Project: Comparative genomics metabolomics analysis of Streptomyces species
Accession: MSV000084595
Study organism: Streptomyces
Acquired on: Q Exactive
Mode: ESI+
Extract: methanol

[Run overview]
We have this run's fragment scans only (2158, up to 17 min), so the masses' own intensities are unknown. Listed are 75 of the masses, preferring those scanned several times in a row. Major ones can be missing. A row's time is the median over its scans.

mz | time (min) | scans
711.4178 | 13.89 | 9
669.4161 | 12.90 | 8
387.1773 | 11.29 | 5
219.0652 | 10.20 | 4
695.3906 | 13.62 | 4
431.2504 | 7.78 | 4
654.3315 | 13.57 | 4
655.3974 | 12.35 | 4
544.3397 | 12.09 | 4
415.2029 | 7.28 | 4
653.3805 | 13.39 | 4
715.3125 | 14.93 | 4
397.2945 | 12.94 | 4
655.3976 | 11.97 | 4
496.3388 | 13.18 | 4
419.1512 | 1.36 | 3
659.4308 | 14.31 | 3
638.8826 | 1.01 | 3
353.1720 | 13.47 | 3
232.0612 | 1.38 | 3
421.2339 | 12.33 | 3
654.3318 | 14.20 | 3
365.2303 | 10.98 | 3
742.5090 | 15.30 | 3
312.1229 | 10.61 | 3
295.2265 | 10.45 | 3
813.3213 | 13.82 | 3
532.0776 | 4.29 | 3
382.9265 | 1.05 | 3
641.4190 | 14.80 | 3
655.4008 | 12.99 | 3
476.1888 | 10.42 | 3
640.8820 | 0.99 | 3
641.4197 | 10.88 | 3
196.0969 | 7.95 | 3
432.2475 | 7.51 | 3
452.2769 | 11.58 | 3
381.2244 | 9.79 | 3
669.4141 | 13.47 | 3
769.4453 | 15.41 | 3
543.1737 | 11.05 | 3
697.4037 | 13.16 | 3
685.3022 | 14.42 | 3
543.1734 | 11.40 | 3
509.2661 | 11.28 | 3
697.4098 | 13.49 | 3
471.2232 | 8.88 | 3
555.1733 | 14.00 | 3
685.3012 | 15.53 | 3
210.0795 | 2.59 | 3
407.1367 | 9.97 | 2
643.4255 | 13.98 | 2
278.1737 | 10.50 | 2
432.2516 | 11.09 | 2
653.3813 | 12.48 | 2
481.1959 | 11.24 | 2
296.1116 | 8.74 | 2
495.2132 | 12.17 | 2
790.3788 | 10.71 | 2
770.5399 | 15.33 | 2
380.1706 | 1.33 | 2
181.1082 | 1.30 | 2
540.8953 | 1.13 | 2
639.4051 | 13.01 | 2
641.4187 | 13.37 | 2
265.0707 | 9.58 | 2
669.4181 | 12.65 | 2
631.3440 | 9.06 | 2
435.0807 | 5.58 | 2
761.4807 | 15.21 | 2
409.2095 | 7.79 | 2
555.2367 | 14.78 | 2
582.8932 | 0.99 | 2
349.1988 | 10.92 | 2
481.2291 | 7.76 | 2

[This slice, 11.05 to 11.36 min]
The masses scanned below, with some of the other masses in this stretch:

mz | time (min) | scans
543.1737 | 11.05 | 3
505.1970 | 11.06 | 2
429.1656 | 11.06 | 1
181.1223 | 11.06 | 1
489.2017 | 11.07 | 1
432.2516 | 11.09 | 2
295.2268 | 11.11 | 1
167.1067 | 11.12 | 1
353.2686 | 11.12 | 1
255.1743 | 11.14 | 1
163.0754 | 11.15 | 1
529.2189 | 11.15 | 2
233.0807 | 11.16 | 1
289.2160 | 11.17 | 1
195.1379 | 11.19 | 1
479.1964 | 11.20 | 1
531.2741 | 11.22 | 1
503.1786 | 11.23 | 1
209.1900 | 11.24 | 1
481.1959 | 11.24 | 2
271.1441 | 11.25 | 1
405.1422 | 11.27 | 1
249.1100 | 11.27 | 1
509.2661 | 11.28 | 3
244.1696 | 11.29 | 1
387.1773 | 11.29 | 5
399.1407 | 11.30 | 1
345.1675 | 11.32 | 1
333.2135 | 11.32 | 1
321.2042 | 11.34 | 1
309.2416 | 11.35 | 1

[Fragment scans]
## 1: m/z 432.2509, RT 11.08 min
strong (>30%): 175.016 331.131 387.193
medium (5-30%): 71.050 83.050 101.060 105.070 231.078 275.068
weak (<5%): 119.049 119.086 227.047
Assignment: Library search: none. Formula candidates: C21H39NO6P+ 0.41. Neutral losses: C2H7N to 387.193. Low-mass fragments fit 105.070 C8H9+, 101.060 C5H9O2+, 83.050 C5H7O+.

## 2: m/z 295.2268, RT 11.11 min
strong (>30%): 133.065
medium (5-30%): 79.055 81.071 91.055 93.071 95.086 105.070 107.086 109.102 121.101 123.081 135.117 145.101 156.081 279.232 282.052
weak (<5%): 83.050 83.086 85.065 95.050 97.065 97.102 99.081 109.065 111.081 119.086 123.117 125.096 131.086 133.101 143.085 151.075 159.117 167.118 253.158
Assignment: Ion C18H31O3+, likely [M+H]+ of C18H30O3; structure open. Confidence 0.88.
Fragment ions:
151.075: C9H11O2+
145.101: C11H13+
135.117: C10H15+
133.101: C10H13+
133.065: C9H9O+
131.086: C10H11+
125.096: C8H13O+
123.117: C9H15+
123.081: C8H11O+
121.101: C9H13+
119.086: C9H11+
109.102: C8H13+
107.086: C8H11+
105.070: C8H9+
99.081: C6H11O+
95.086: C7H11+
93.071: C7H9+
91.055: C7H7+
83.086: C6H11+
81.071: C6H9+
79.055: C6H7+

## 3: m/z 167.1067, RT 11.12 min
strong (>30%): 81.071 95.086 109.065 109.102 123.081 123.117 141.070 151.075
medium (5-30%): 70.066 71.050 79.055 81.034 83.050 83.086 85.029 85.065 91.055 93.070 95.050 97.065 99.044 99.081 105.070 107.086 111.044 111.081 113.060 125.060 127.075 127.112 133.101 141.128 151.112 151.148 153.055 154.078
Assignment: Ion C10H15O2+, likely [M+H]+ of C10H14O2; structure open. Confidence 0.75.
Fragment ions:
151.075: C9H11O2+
127.075: C7H11O2+
125.060: C7H9O2+
123.117: C9H15+
123.081: C8H11O+
113.060: C6H9O2+
111.081: C7H11O+
111.044: C6H7O2+
109.102: C8H13+
109.065: C7H9O+
107.086: C8H11+
105.070: C8H9+
99.081: C6H11O+
99.044: C5H7O2+
97.065: C6H9O+
95.086: C7H11+
95.050: C6H7O+
93.070: C7H9+
91.055: C7H7+
85.065: C5H9O+
85.029: C4H5O2+
83.086: C6H11+
83.050: C5H7O+
81.071: C6H9+
81.034: C5H5O+
79.055: C6H7+
71.050: C4H7O+

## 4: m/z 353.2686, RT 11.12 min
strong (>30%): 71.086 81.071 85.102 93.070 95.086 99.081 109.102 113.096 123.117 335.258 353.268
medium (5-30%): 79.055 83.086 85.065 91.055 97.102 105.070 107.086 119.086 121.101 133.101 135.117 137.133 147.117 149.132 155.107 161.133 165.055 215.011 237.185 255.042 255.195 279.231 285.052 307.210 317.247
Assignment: The ion is C21H37O4+. Confidence 1.00.
Fragment ions:
353.268: C21H37O4+ (precursor)
335.258: C21H35O3+
255.195: C15H27O3+
237.185: C15H25O2+
165.055: C9H9O3+
161.133: C12H17+
155.107: C9H15O2+
149.132: C11H17+
147.117: C11H15+
137.133: C10H17+
135.117: C10H15+
133.101: C10H13+
123.117: C9H15+
121.101: C9H13+
119.086: C9H11+
113.096: C7H13O+
109.102: C8H13+
107.086: C8H11+
105.070: C8H9+
99.081: C6H11O+
97.102: C7H13+
95.086: C7H11+
93.070: C7H9+
91.055: C7H7+
85.102: C6H13+
85.065: C5H9O+
83.086: C6H11+
81.071: C6H9+
79.055: C6H7+
71.086: C5H11+

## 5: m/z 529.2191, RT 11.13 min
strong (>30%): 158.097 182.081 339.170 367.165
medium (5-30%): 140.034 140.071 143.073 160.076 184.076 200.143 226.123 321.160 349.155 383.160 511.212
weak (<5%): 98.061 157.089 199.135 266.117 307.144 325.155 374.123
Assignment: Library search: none. No confident formula. Low-mass fragments fit 160.076 C10H10NO+, 158.097 C11H12N+, 140.071 C7H10NO2+, 140.034 C6H6NO3+.

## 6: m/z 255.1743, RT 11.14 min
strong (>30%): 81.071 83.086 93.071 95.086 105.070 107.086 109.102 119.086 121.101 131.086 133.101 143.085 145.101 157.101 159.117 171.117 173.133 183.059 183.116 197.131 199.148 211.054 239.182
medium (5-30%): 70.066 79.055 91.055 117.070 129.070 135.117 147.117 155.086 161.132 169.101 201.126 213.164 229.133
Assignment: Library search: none. No confident formula. Neutral losses: C2H2O to 213.164. Low-mass fragments fit 173.133 C13H17+, 171.117 C13H15+, 169.101 C13H13+, 159.117 C12H15+, 157.101 C12H13+, 155.086 C12H11+, 147.117 C11H15+, 145.101 C11H13+, 143.085 C11H11+, 135.117 C10H15+, 133.101 C10H13+, 131.086 C10H11+, 129.070 C10H9+, 121.101 C9H13+, 119.086 C9H11+, 117.070 C9H9+, 109.102 C8H13+, 107.086 C8H11+, 105.070 C8H9+, 95.086 C7H11+, 93.071 C7H9+, 91.055 C7H7+, 83.086 C6H11+, 81.071 C6H9+, 79.055 C6H7+. Possible markers: 91.055 (benzyl or tropylium).

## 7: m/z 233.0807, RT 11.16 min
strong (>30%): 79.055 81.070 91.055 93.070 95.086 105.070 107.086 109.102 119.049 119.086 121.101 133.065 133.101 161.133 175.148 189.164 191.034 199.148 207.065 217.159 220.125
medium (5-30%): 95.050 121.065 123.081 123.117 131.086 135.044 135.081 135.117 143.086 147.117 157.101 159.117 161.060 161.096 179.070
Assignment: Ion formula probably C13H13O4+. Confidence 0.86.
Fragment ions:
207.065: C11H11O4+
191.034: C10H7O4+
179.070: C10H11O3+
161.096: C11H13O+
161.060: C10H9O2+
143.086: C11H11+
135.081: C9H11O+
135.044: C8H7O2+
133.101: C10H13+
133.065: C9H9O+
131.086: C10H11+
121.065: C8H9O+
119.086: C9H11+
119.049: C8H7O+
105.070: C8H9+
95.050: C6H7O+
93.070: C7H9+
91.055: C7H7+
81.070: C6H9+
79.055: C6H7+
Candidates for C13H14O5 [M+H-H2O]+, with the chance of each:
Citrinin, CC1=C2C(=COC(C)C2C)C(=O)C(C(=O)O)=C1O: 0.26
none of these: 0.74

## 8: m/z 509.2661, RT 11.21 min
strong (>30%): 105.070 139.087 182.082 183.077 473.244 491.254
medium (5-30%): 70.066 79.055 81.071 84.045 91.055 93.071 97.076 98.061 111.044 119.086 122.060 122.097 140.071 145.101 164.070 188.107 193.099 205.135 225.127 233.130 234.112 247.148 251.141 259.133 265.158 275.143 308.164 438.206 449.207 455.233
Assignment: Ion C29H37N2O6+, likely [M+H]+ of C29H36N2O6; structure open. Confidence 0.95.
Fragment ions:
491.254: C29H35N2O5+
473.244: C29H33N2O4+
455.233: C29H31N2O3+
438.206: C29H28NO3+
275.143: C20H19O+
259.133: C16H19O3+
247.148: C19H19+
234.112: C13H16NO3+
233.130: C13H17N2O2+
205.135: C12H17N2O+
188.107: C12H14NO+
183.077: C8H11N2O3+
182.082: C9H12NO3+
164.070: C9H10NO2+
145.101: C11H13+
140.071: C7H10NO2+
139.087: C7H11N2O+
122.097: C8H12N+
122.060: C7H8NO+
119.086: C9H11+
111.044: C6H7O2+
105.070: C8H9+
98.061: C5H8NO+
97.076: C5H9N2+
93.071: C7H9+
91.055: C7H7+
84.045: C4H6NO+
81.071: C6H9+
79.055: C6H7+
70.066: C4H8N+

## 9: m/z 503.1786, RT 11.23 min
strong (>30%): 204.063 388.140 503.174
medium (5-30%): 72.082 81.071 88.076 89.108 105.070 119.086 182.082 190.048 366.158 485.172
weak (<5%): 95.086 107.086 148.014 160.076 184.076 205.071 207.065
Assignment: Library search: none. Formula candidates: C26H28N2NaO7+ 0.21; C23H32KN2O8+ 0.08. Low-mass fragments fit 119.086 C9H11+, 105.070 C8H9+, 89.108 C4H13N2+, 88.076 C4H10NO+, 81.071 C6H9+.

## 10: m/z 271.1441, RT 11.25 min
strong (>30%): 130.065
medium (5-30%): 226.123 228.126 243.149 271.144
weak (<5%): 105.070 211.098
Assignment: Ion C16H19N2O2+, likely [M+H]+ of C16H18N2O2; structure open. Confidence 0.84.
Fragment ions:
271.144: C16H19N2O2+ (precursor)
243.149: C15H19N2O+
226.123: C15H16NO+
130.065: C9H8N+
105.070: C8H9+

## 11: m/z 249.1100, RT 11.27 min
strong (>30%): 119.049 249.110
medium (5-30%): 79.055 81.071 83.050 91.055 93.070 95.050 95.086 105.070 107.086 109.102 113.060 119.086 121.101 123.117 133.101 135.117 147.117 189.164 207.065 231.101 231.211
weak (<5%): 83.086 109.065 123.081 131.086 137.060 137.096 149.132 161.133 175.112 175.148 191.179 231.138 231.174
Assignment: Ion C12H18NaO4+, likely [M+Na]+ of C12H18O4; structure open. Confidence 0.97.
Fragment ions:
249.110: C12H18NaO4+ (precursor)
175.112: C12H15O+
147.117: C11H15+
137.096: C9H13O+
137.060: C8H9O2+
135.117: C10H15+
133.101: C10H13+
131.086: C10H11+
123.117: C9H15+
123.081: C8H11O+
121.101: C9H13+
119.086: C9H11+
119.049: C8H7O+
113.060: C6H9O2+
109.102: C8H13+
109.065: C7H9O+
107.086: C8H11+
105.070: C8H9+
95.086: C7H11+
95.050: C6H7O+
93.070: C7H9+
91.055: C7H7+
83.086: C6H11+
83.050: C5H7O+
81.071: C6H9+
79.055: C6H7+

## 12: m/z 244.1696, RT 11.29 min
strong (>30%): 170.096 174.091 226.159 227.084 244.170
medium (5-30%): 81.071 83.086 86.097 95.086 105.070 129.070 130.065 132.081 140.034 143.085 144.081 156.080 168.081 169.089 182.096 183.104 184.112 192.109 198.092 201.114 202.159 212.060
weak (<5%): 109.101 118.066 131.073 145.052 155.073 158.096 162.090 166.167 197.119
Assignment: Ion C16H22NO+, likely [M+H]+ of C16H21NO; structure open. Confidence 0.81.
Fragment ions:
244.170: C16H22NO+ (precursor)
226.159: C16H20N+
202.159: C14H20N+
184.112: C13H14N+
183.104: C13H13N+•
182.096: C13H12N+
174.091: C11H12NO+
170.096: C12H12N+
169.089: C12H11N+•
158.096: C11H12N+
156.080: C11H10N+
144.081: C10H10N+
143.085: C11H11+
132.081: C9H10N+
130.065: C9H8N+
129.070: C10H9+
118.066: C8H8N+
109.101: C8H13+
105.070: C8H9+
95.086: C7H11+
86.097: C5H12N+
83.086: C6H11+
81.071: C6H9+

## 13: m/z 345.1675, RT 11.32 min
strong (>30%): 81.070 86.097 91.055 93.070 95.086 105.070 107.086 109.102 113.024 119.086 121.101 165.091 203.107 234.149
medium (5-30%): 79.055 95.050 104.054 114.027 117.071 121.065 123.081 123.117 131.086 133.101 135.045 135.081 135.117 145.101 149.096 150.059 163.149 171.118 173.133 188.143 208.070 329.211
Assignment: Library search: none. No confident formula. Low-mass fragments fit 173.133 C13H17+, 163.149 C12H19+, 149.096 C10H13O+, 145.101 C11H13+, 135.117 C10H15+, 135.081 C9H11O+, 133.101 C10H13+, 131.086 C10H11+, 123.117 C9H15+, 123.081 C8H11O+, 121.101 C9H13+, 121.065 C8H9O+, 119.086 C9H11+, 117.071 C9H9+, 113.024 C5H5O3+, 109.102 C8H13+, 107.086 C8H11+, 105.070 C8H9+, 95.086 C7H11+, 95.050 C6H7O+, 93.070 C7H9+, 91.055 C7H7+, 86.097 C5H12N+, 81.070 C6H9+, 79.055 C6H7+. Possible markers: 91.055 (benzyl or tropylium), 86.097 (leucine or isoleucine immonium).

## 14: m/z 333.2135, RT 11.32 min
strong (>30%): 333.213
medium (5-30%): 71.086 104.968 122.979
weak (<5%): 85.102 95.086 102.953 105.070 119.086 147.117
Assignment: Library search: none. No confident formula. Low-mass fragments fit 105.070 C8H9+, 85.102 C6H13+.

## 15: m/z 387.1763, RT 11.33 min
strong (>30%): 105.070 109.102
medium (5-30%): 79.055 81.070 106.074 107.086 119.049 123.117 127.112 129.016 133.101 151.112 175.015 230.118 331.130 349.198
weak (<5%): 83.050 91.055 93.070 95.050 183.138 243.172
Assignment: Formula C17H26N2O8 ([M+H]+), rings plus double bonds: 6. No structure assigned.
Fragment ions:
230.118: C14H16NO2+
151.112: C10H15O+
133.101: C10H13+
127.112: C8H15O+
123.117: C9H15+
119.049: C8H7O+
109.102: C8H13+
107.086: C8H11+
105.070: C8H9+
93.070: C7H9+
91.055: C7H7+
83.050: C5H7O+
81.070: C6H9+
79.055: C6H7+

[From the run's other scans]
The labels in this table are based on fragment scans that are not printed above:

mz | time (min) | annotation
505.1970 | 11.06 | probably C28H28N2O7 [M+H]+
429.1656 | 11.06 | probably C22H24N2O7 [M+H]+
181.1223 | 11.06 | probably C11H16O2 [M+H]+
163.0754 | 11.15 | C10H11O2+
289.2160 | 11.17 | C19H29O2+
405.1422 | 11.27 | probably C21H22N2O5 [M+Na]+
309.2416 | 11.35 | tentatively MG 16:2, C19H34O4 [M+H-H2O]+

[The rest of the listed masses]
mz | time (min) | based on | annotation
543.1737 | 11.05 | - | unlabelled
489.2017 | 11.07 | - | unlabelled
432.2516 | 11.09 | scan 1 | unlabelled
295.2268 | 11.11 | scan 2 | probably C18H30O3 [M+H]+
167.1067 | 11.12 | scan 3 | probably C10H14O2 [M+H]+
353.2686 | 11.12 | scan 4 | C21H37O4+
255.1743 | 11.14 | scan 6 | unlabelled
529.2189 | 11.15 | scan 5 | unlabelled
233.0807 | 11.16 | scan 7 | tentatively C13H13O4+
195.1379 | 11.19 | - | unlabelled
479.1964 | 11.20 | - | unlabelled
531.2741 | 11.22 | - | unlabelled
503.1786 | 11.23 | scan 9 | unlabelled
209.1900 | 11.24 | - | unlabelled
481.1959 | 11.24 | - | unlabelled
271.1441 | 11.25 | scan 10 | probably C16H18N2O2 [M+H]+
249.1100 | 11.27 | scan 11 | probably C12H18O4 [M+Na]+
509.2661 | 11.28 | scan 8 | probably C29H36N2O6 [M+H]+
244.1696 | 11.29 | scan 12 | probably C16H21NO [M+H]+
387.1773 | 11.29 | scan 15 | probably C17H26N2O8 [M+H]+
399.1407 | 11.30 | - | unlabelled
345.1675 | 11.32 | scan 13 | unlabelled
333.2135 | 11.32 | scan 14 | unlabelled
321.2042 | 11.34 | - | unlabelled